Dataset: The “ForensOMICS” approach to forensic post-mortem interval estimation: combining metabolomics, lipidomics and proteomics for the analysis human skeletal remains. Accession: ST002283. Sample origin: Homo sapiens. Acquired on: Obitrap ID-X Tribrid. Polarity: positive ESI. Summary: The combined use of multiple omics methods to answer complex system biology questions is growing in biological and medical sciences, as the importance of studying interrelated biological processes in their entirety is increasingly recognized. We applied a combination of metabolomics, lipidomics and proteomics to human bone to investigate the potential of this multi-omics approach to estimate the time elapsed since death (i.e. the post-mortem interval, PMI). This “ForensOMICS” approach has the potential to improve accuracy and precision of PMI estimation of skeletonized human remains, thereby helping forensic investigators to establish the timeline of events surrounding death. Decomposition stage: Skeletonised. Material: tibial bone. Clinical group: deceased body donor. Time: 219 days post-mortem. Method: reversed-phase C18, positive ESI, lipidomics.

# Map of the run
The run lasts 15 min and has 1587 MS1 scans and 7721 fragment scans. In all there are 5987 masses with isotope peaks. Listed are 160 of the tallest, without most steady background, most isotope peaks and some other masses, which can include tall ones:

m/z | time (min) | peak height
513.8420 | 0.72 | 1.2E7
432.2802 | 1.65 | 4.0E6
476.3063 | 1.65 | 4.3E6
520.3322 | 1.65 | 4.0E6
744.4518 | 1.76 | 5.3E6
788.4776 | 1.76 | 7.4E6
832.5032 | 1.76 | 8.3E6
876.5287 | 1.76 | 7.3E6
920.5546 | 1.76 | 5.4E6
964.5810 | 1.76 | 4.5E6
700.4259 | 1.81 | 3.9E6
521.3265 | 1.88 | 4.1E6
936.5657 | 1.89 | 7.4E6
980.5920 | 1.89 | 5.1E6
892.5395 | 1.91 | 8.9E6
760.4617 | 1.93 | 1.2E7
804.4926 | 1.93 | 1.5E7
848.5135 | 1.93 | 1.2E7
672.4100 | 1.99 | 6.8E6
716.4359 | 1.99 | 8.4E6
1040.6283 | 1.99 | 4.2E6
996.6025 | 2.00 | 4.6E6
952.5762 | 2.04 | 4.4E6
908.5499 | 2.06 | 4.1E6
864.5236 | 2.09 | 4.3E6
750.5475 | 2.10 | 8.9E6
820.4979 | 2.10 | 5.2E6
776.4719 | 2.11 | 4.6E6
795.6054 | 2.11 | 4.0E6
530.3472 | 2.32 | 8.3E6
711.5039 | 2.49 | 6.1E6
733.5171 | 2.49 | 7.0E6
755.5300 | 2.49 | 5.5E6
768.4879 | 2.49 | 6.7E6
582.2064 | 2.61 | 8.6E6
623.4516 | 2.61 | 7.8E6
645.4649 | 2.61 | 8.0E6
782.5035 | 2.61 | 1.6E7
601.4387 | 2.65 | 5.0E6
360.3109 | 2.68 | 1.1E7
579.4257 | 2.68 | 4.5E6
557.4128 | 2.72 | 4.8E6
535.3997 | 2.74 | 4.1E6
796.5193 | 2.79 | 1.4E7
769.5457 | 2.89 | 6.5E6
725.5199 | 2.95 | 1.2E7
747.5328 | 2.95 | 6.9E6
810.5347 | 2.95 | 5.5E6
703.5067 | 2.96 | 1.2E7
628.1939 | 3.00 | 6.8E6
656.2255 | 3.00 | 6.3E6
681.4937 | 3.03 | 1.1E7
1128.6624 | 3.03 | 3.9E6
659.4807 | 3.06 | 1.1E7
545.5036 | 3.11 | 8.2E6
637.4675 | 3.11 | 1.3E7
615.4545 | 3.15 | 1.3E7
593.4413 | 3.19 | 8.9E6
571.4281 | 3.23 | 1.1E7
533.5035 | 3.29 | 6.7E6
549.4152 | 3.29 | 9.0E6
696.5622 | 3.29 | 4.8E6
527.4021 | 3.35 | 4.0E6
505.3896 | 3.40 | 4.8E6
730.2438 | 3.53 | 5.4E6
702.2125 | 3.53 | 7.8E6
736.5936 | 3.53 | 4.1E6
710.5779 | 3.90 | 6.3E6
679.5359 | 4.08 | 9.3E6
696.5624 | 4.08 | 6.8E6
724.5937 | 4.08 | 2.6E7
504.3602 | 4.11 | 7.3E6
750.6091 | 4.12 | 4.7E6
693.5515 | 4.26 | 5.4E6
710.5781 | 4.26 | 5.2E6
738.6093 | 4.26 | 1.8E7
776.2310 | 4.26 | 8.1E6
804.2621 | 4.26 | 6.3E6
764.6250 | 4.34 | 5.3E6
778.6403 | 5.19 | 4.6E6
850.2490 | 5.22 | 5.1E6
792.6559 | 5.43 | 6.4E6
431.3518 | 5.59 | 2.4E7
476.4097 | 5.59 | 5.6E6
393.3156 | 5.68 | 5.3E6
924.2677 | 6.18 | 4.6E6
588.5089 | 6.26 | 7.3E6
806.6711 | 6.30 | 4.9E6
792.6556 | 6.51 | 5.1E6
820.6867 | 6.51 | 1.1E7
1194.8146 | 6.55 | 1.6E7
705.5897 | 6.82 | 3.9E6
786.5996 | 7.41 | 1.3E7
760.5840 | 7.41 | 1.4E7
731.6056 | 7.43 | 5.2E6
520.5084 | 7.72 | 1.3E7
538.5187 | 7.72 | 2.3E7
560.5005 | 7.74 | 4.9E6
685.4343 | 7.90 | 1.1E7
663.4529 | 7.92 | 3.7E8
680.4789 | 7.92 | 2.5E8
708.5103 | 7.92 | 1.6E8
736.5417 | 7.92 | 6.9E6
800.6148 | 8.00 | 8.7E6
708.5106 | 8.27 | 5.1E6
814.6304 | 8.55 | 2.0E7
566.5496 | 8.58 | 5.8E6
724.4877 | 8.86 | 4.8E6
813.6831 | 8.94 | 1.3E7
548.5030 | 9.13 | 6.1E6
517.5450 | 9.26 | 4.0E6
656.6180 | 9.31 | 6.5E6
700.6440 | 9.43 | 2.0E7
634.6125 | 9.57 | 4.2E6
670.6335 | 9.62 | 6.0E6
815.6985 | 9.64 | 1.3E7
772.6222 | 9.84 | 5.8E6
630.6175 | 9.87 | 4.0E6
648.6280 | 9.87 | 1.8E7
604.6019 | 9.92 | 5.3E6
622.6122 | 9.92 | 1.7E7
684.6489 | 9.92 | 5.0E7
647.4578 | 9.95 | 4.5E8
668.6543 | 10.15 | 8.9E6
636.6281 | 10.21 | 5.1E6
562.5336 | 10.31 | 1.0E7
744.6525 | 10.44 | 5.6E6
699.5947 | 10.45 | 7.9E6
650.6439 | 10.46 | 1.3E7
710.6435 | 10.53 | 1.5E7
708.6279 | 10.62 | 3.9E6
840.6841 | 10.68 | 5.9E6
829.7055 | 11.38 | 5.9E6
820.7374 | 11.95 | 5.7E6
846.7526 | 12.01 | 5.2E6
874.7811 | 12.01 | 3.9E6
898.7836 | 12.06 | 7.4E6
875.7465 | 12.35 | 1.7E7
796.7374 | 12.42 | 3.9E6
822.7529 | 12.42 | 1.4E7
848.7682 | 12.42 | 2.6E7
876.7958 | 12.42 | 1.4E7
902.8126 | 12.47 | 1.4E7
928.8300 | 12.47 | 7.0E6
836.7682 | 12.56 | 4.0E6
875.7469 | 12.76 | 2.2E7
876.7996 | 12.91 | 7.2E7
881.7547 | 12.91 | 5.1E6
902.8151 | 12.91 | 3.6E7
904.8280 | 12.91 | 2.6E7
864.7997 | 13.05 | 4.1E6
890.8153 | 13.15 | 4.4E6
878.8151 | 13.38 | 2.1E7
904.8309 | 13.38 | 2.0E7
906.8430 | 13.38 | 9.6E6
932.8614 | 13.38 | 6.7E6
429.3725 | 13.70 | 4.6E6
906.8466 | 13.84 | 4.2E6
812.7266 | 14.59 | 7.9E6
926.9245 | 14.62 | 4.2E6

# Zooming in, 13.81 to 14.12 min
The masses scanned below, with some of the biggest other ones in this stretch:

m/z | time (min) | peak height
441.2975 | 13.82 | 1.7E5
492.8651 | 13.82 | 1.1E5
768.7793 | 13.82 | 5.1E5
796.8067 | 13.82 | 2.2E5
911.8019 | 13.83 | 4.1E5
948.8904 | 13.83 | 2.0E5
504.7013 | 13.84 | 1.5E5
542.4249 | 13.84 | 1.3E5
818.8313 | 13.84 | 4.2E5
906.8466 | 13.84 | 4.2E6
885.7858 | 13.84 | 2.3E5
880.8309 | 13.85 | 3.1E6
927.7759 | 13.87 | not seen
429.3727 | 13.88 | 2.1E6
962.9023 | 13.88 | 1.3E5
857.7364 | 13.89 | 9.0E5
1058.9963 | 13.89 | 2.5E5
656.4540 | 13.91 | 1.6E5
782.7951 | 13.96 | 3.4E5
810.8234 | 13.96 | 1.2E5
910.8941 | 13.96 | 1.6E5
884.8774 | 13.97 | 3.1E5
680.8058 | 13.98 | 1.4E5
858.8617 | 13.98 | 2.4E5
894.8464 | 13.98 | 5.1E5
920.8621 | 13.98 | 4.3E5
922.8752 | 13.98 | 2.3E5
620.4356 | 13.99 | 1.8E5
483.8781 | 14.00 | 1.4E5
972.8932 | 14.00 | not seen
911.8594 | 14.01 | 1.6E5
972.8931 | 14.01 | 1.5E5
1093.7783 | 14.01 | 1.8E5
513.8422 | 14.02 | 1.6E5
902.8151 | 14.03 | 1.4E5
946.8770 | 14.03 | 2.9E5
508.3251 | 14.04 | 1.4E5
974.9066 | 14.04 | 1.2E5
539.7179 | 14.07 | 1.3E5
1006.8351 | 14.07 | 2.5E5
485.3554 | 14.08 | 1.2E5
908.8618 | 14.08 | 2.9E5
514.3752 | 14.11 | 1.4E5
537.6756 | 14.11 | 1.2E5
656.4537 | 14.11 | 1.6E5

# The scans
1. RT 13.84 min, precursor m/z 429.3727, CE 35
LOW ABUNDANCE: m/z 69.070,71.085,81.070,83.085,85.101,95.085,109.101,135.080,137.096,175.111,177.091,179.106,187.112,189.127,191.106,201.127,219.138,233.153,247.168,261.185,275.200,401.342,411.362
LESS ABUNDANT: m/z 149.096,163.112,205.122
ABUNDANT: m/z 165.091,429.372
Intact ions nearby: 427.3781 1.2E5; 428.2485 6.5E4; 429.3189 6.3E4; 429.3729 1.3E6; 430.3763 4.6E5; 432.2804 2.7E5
Ion formula C29H49O2+; adduct and structure open. Confidence 0.99. Class: Prenol lipids.
Peak formulas, by exact mass: 429.372 = C29H49O2+ precursor | 219.138 = C14H19O2+ | 205.122 = C13H17O2+ | 191.106 = C12H15O2+ | 177.091 = C11H13O2+ | 165.091 = C10H13O2+ | 163.112 = C11H15O+ | 149.096 = C10H13O+ | 137.096 = C9H13O+ | 81.070 = C6H9+ | 71.085 = C5H11+

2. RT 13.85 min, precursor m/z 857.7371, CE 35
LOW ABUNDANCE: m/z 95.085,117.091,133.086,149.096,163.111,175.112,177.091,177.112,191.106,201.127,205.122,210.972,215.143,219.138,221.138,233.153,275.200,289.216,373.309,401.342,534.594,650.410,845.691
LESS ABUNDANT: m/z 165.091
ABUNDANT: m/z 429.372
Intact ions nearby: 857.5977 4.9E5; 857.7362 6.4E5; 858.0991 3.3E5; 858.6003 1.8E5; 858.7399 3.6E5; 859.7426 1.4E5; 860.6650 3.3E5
Ion formula C58H97O4+; adduct and structure open. Confidence 0.96. Class: Prenol lipids. This ion alone may not settle the call.
Peak formulas, by exact mass: 429.372 = C29H49O2+ | 205.122 = C13H17O2+ | 177.091 = C11H13O2+ | 165.091 = C10H13O2+ | 163.111 = C11H15O+

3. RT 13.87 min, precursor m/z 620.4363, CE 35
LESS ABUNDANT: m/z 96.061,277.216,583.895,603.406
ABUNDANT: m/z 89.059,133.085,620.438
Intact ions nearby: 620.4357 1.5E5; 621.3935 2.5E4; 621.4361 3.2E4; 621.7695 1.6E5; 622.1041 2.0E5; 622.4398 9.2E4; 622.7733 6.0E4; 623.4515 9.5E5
Tentatively Igepal CA, CC(C)(C)CC(C)(C)c1ccc(OCCOCCOCCOCCOCCOCCOCCOCCOCCO)cc1 or a related isomer (C32H58O10, [M+NH4]+). Confidence 0.52. Class: Benzene and substituted derivatives.
Chance of each structure for C32H58O10 [M+NH4]+: 39% Igepal CA, CC(C)(C)CC(C)(C)c1ccc(OCCOCCOCCOCCOCCOCCOCCOCCOCCO)cc1 | 6% CCCCCCCCc1ccc(OCCOCCOCCOCCOCCOCCOCCOCCOCCO)cc1 | 55% none of these
Peak formulas, by exact mass: 620.438 = C32H62NO10+ precursor | 603.406 = C32H59O10+ (NH3 lost) | 277.216 = C18H29O2+ | 89.059 = C4H9O2+

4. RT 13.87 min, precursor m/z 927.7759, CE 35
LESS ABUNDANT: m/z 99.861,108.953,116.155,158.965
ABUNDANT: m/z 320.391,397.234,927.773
Ion formula C57H108KO6+; adduct and structure open. This ion alone may not settle the call. Much of the strong signal is not assigned to this ion.

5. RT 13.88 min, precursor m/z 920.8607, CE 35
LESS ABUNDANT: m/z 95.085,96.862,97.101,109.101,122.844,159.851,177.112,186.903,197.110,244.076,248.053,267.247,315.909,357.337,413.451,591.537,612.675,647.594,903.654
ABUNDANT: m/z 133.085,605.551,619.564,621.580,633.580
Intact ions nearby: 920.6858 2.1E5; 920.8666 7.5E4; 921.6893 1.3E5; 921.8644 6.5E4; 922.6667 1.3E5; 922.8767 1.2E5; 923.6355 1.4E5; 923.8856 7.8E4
Ion C58H114NO6+, likely [M+NH4]+ of C58H110O6; structure open. Confidence 1.00. Class: Glycerolipids.
Peak formulas, by exact mass: 647.594 = C42H79O4+ | 633.580 = C41H77O4+ | 621.580 = C40H77O4+ | 619.564 = C40H75O4+ | 605.551 = C39H73O4+ | 357.337 = C22H45O3+ | 109.101 = C8H13+ | 97.101 = C7H13+ | 95.085 = C7H11+

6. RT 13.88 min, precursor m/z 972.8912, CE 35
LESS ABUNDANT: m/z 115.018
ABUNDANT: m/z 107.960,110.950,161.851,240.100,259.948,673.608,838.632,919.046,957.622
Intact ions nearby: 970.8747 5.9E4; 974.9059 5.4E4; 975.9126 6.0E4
Ion formula probably C62H118NO6+. Much of the strong signal is not assigned to this ion.

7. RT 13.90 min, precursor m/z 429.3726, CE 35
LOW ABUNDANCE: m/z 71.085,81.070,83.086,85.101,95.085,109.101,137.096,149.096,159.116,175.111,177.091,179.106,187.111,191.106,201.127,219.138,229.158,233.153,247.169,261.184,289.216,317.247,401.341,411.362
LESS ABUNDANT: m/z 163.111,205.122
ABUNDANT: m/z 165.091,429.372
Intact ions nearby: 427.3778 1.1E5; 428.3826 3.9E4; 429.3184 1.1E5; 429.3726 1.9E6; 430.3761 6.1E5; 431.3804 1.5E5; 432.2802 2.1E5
Ion formula C29H49O2+; adduct and structure open. Confidence 0.98. Class: Prenol lipids.
Peak formulas, by exact mass: 429.372 = C29H49O2+ precursor | 219.138 = C14H19O2+ | 205.122 = C13H17O2+ | 191.106 = C12H15O2+ | 177.091 = C11H13O2+ | 165.091 = C10H13O2+ | 163.111 = C11H15O+ | 149.096 = C10H13O+ | 137.096 = C9H13O+ | 95.085 = C7H11+ | 71.085 = C5H11+

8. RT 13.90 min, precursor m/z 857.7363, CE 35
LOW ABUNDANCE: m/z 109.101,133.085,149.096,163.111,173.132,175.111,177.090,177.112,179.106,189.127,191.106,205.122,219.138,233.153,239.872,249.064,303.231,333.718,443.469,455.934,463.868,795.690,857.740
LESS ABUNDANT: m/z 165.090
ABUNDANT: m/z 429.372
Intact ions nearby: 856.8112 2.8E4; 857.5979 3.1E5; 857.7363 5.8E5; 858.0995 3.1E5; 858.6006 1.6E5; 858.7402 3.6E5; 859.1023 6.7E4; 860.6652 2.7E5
Ion formula C58H97O4+; adduct and structure open. Confidence 0.96. Class: Prenol lipids. This ion alone may not settle the call.
Peak formulas, by exact mass: 857.740 = C58H97O4+ precursor | 429.372 = C29H49O2+ | 205.122 = C13H17O2+ | 165.090 = C10H13O2+ | 163.111 = C11H15O+

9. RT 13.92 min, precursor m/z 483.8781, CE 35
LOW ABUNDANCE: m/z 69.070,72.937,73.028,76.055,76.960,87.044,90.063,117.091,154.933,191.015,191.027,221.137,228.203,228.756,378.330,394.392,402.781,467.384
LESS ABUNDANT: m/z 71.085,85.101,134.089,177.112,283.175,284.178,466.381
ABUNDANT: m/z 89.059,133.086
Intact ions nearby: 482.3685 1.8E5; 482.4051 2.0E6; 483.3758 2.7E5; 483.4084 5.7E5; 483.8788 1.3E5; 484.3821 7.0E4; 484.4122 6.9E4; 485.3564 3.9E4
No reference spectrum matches. No formula scored well. Small ions: 89.059 C4H9O2+, 87.044 C4H7O2+, 85.101 C6H13+, 73.028 C3H5O2+, 71.085 C5H11+, 69.070 C5H9+. The spectrum may be mixed.

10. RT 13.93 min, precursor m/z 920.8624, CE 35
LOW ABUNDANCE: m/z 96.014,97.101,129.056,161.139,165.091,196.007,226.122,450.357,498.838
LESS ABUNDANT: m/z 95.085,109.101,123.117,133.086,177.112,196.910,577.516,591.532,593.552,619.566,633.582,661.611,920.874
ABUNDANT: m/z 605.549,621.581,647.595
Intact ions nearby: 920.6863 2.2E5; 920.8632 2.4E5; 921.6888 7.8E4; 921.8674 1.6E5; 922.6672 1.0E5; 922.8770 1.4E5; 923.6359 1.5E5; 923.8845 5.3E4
[M+NH4]+ of TG 55:1, C58H110O6 (rule-based lipid annotation).
Peak formulas, by exact mass: 661.611 = C43H81O4+ | 647.595 = C42H79O4+ | 633.582 = C41H77O4+ | 621.581 = C40H77O4+ | 619.566 = C40H75O4+ | 605.549 = C39H73O4+ | 591.532 = C38H71O4+ | 577.516 = C37H69O4+ | 450.357 = C27H48NO4+ | 226.122 = C15H16NO+ | 165.091 = C10H13O2+ | 123.117 = C9H15+ | 109.101 = C8H13+ | 97.101 = C7H13+ | 95.085 = C7H11+

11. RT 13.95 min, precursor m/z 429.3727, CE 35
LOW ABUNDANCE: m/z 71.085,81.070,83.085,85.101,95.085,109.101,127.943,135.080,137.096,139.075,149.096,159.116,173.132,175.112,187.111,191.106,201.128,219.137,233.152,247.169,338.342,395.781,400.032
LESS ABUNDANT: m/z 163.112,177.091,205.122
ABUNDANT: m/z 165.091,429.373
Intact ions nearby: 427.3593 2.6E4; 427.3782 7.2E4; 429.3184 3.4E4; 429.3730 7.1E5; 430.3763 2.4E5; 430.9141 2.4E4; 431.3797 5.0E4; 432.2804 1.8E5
Ion formula C29H49O2+; adduct and structure open. Confidence 0.99. Class: Prenol lipids.
Peak formulas, by exact mass: 429.373 = C29H49O2+ precursor | 219.137 = C14H19O2+ | 205.122 = C13H17O2+ | 191.106 = C12H15O2+ | 177.091 = C11H13O2+ | 175.112 = C12H15O+ | 165.091 = C10H13O2+ | 163.112 = C11H15O+ | 149.096 = C10H13O+ | 137.096 = C9H13O+ | 95.085 = C7H11+ | 71.085 = C5H11+

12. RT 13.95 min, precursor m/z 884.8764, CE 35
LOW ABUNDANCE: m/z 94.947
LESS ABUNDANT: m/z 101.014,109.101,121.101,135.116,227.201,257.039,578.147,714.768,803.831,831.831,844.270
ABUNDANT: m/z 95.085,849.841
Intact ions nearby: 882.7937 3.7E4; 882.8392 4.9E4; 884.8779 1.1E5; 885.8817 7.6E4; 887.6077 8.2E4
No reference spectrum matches. No formula scored well. Precursor loses H2O + NH3 to 849.841. Small ions: 135.116 C10H15+, 121.101 C9H13+, 109.101 C8H13+, 95.085 C7H11+.

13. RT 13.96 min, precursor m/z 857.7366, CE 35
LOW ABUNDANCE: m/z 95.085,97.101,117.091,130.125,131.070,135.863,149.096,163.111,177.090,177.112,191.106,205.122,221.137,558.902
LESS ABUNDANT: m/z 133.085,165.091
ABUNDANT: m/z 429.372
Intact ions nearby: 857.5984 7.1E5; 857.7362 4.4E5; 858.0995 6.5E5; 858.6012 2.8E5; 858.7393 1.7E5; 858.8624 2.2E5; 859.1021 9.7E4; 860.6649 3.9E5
Ion formula C58H97O4+; adduct and structure open. Confidence 0.96. Class: Prenol lipids. This ion alone may not settle the call.
Peak formulas, by exact mass: 429.372 = C29H49O2+ | 205.122 = C13H17O2+ | 165.091 = C10H13O2+ | 163.111 = C11H15O+

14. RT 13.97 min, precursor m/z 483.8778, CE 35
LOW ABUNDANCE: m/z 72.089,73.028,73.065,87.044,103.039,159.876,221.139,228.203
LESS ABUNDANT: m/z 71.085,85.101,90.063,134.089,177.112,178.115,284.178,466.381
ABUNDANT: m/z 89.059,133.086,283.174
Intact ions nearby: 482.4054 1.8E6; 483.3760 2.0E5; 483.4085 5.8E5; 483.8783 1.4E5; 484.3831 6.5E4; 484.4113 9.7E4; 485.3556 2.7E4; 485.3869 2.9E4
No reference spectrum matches. No formula scored well. Small ions: 103.039 C4H7O3+, 89.059 C4H9O2+, 87.044 C4H7O2+, 85.101 C6H13+, 73.028 C3H5O2+, 71.085 C5H11+. The spectrum may be mixed.

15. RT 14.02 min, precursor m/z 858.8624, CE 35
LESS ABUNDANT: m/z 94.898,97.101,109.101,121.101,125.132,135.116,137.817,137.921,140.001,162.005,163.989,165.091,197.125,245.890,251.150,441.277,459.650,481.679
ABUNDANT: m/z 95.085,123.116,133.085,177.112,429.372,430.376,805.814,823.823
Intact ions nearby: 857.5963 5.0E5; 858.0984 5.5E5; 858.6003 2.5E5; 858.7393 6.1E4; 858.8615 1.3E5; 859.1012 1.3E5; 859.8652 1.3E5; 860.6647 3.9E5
Ion formula probably C57H112NO3+. Confidence 0.59. The spectrum may be mixed.
Peak formulas, by exact mass: 823.823 = C57H107O2+ (H2O + NH3 lost) | 805.814 = C57H105O+ (2 H2O + NH3 lost) | 429.372 = C29H49O2+ | 165.091 = C10H13O2+ | 135.116 = C10H15+ | 125.132 = C9H17+ | 123.116 = C9H15+ | 121.101 = C9H13+ | 109.101 = C8H13+ | 97.101 = C7H13+ | 95.085 = C7H11+

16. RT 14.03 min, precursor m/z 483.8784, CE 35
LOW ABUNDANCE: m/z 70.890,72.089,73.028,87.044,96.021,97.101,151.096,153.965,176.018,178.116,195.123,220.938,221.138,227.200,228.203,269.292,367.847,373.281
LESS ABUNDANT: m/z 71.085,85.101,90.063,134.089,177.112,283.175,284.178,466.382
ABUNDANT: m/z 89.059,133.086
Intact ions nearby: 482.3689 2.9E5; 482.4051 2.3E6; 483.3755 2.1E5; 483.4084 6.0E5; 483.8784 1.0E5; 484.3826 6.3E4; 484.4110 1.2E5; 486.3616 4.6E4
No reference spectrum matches. No formula scored well. Small ions: 151.096 C6H15O4+, 89.059 C4H9O2+, 87.044 C4H7O2+, 85.101 C6H13+, 73.028 C3H5O2+, 71.085 C5H11+. The spectrum may be mixed.

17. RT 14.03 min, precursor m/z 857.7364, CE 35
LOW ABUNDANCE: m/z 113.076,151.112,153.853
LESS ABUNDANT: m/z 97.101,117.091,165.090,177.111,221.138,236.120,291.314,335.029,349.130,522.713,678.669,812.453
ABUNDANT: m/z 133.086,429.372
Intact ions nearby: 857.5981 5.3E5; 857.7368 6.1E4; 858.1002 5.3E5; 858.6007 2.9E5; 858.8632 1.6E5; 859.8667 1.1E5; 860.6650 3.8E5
Ion formula probably C58H97O4+. This ion alone may not settle the call. Confidence 0.84. The spectrum may be mixed.
Peak formulas, by exact mass: 429.372 = C29H49O2+ | 236.120 = C17H16O+• | 165.090 = C10H13O2+ | 151.112 = C10H15O+ | 117.091 = C6H13O2+ | 97.101 = C7H13+

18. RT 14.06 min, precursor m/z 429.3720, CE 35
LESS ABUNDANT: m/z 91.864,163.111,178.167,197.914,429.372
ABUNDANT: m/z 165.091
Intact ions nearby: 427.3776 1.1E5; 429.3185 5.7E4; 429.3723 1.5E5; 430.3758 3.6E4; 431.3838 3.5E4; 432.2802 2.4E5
Ion formula probably C29H49O2+. Confidence 0.88.
Peak formulas, by exact mass: 429.372 = C29H49O2+ precursor | 165.091 = C10H13O2+ | 163.111 = C11H15O+

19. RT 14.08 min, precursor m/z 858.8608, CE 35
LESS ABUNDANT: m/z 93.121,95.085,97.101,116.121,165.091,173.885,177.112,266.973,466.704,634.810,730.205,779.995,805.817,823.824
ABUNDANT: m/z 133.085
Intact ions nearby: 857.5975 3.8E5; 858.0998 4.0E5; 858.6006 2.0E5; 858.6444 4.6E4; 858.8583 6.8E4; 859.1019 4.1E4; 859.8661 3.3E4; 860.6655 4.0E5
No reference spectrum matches. No formula scored well. Precursor loses H2O + NH3 to 823.824. Small ions: 165.091 C10H13O2+, 97.101 C7H13+, 95.085 C7H11+. The spectrum may be mixed.

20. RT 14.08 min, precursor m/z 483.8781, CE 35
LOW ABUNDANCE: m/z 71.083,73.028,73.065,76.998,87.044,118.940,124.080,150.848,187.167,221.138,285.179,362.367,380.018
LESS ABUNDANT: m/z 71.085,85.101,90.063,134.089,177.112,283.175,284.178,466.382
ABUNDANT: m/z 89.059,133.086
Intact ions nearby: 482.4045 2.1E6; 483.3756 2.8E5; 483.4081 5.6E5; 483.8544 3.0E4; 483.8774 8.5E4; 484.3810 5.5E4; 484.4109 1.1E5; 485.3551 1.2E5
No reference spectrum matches. No formula scored well. Small ions: 89.059 C4H9O2+, 87.044 C4H7O2+, 85.101 C6H13+, 73.028 C3H5O2+, 71.085 C5H11+. The spectrum may be mixed.

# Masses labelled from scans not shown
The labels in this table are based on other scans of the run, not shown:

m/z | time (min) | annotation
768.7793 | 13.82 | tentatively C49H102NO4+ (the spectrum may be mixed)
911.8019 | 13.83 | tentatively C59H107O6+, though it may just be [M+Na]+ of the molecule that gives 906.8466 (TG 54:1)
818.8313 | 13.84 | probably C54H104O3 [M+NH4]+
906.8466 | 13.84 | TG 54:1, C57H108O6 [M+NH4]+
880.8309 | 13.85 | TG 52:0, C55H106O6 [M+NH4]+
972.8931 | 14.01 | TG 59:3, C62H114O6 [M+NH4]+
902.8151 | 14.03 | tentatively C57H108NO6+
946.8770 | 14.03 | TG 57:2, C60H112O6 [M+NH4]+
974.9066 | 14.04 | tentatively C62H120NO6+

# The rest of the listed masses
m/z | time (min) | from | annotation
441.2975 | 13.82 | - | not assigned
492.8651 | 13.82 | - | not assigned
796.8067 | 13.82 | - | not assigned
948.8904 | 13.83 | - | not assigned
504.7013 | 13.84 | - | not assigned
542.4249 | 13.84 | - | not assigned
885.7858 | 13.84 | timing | probably [M+Na]+ of the molecule that gives 880.8309 (TG 52:0)
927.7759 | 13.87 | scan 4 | probably C57H108KO6+ (the spectrum may be mixed) (not in the survey scan, so doubtful)
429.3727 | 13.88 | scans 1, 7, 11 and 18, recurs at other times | C29H49O2+ (perhaps background, or a peak's tail)
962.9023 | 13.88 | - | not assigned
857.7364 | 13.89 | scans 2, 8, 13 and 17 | probably C58H97O4+
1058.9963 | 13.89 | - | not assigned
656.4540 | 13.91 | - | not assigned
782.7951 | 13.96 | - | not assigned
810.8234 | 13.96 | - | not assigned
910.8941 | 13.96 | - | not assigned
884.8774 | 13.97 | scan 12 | not assigned
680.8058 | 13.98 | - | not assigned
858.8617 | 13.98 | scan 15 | tentatively C57H112NO3+ (the spectrum may be mixed)
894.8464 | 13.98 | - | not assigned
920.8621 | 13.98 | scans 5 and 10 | TG 55:1, C58H110O6 [M+NH4]+
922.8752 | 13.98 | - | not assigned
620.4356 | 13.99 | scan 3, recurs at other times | tentatively Igepal CA or an isomer, C32H58O10 [M+NH4]+, usually a lab contaminant (perhaps background, or a peak's tail)
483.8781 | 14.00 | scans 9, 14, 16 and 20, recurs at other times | not assigned (perhaps background, or a peak's tail)
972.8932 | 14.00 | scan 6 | tentatively C62H118NO6+ (the spectrum may be mixed) (not in the survey scan, so doubtful)
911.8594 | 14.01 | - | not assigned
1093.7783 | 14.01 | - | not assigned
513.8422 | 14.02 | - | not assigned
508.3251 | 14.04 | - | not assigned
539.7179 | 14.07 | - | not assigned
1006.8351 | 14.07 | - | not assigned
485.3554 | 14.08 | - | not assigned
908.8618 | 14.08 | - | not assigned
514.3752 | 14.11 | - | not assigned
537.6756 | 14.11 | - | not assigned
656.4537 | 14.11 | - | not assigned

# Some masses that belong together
- At 13.85 min, 2 masses probably come from one molecule, TG 52:0 (C55H106O6): 880.8309 [M+NH4]+ and 885.7858 [M+Na]+.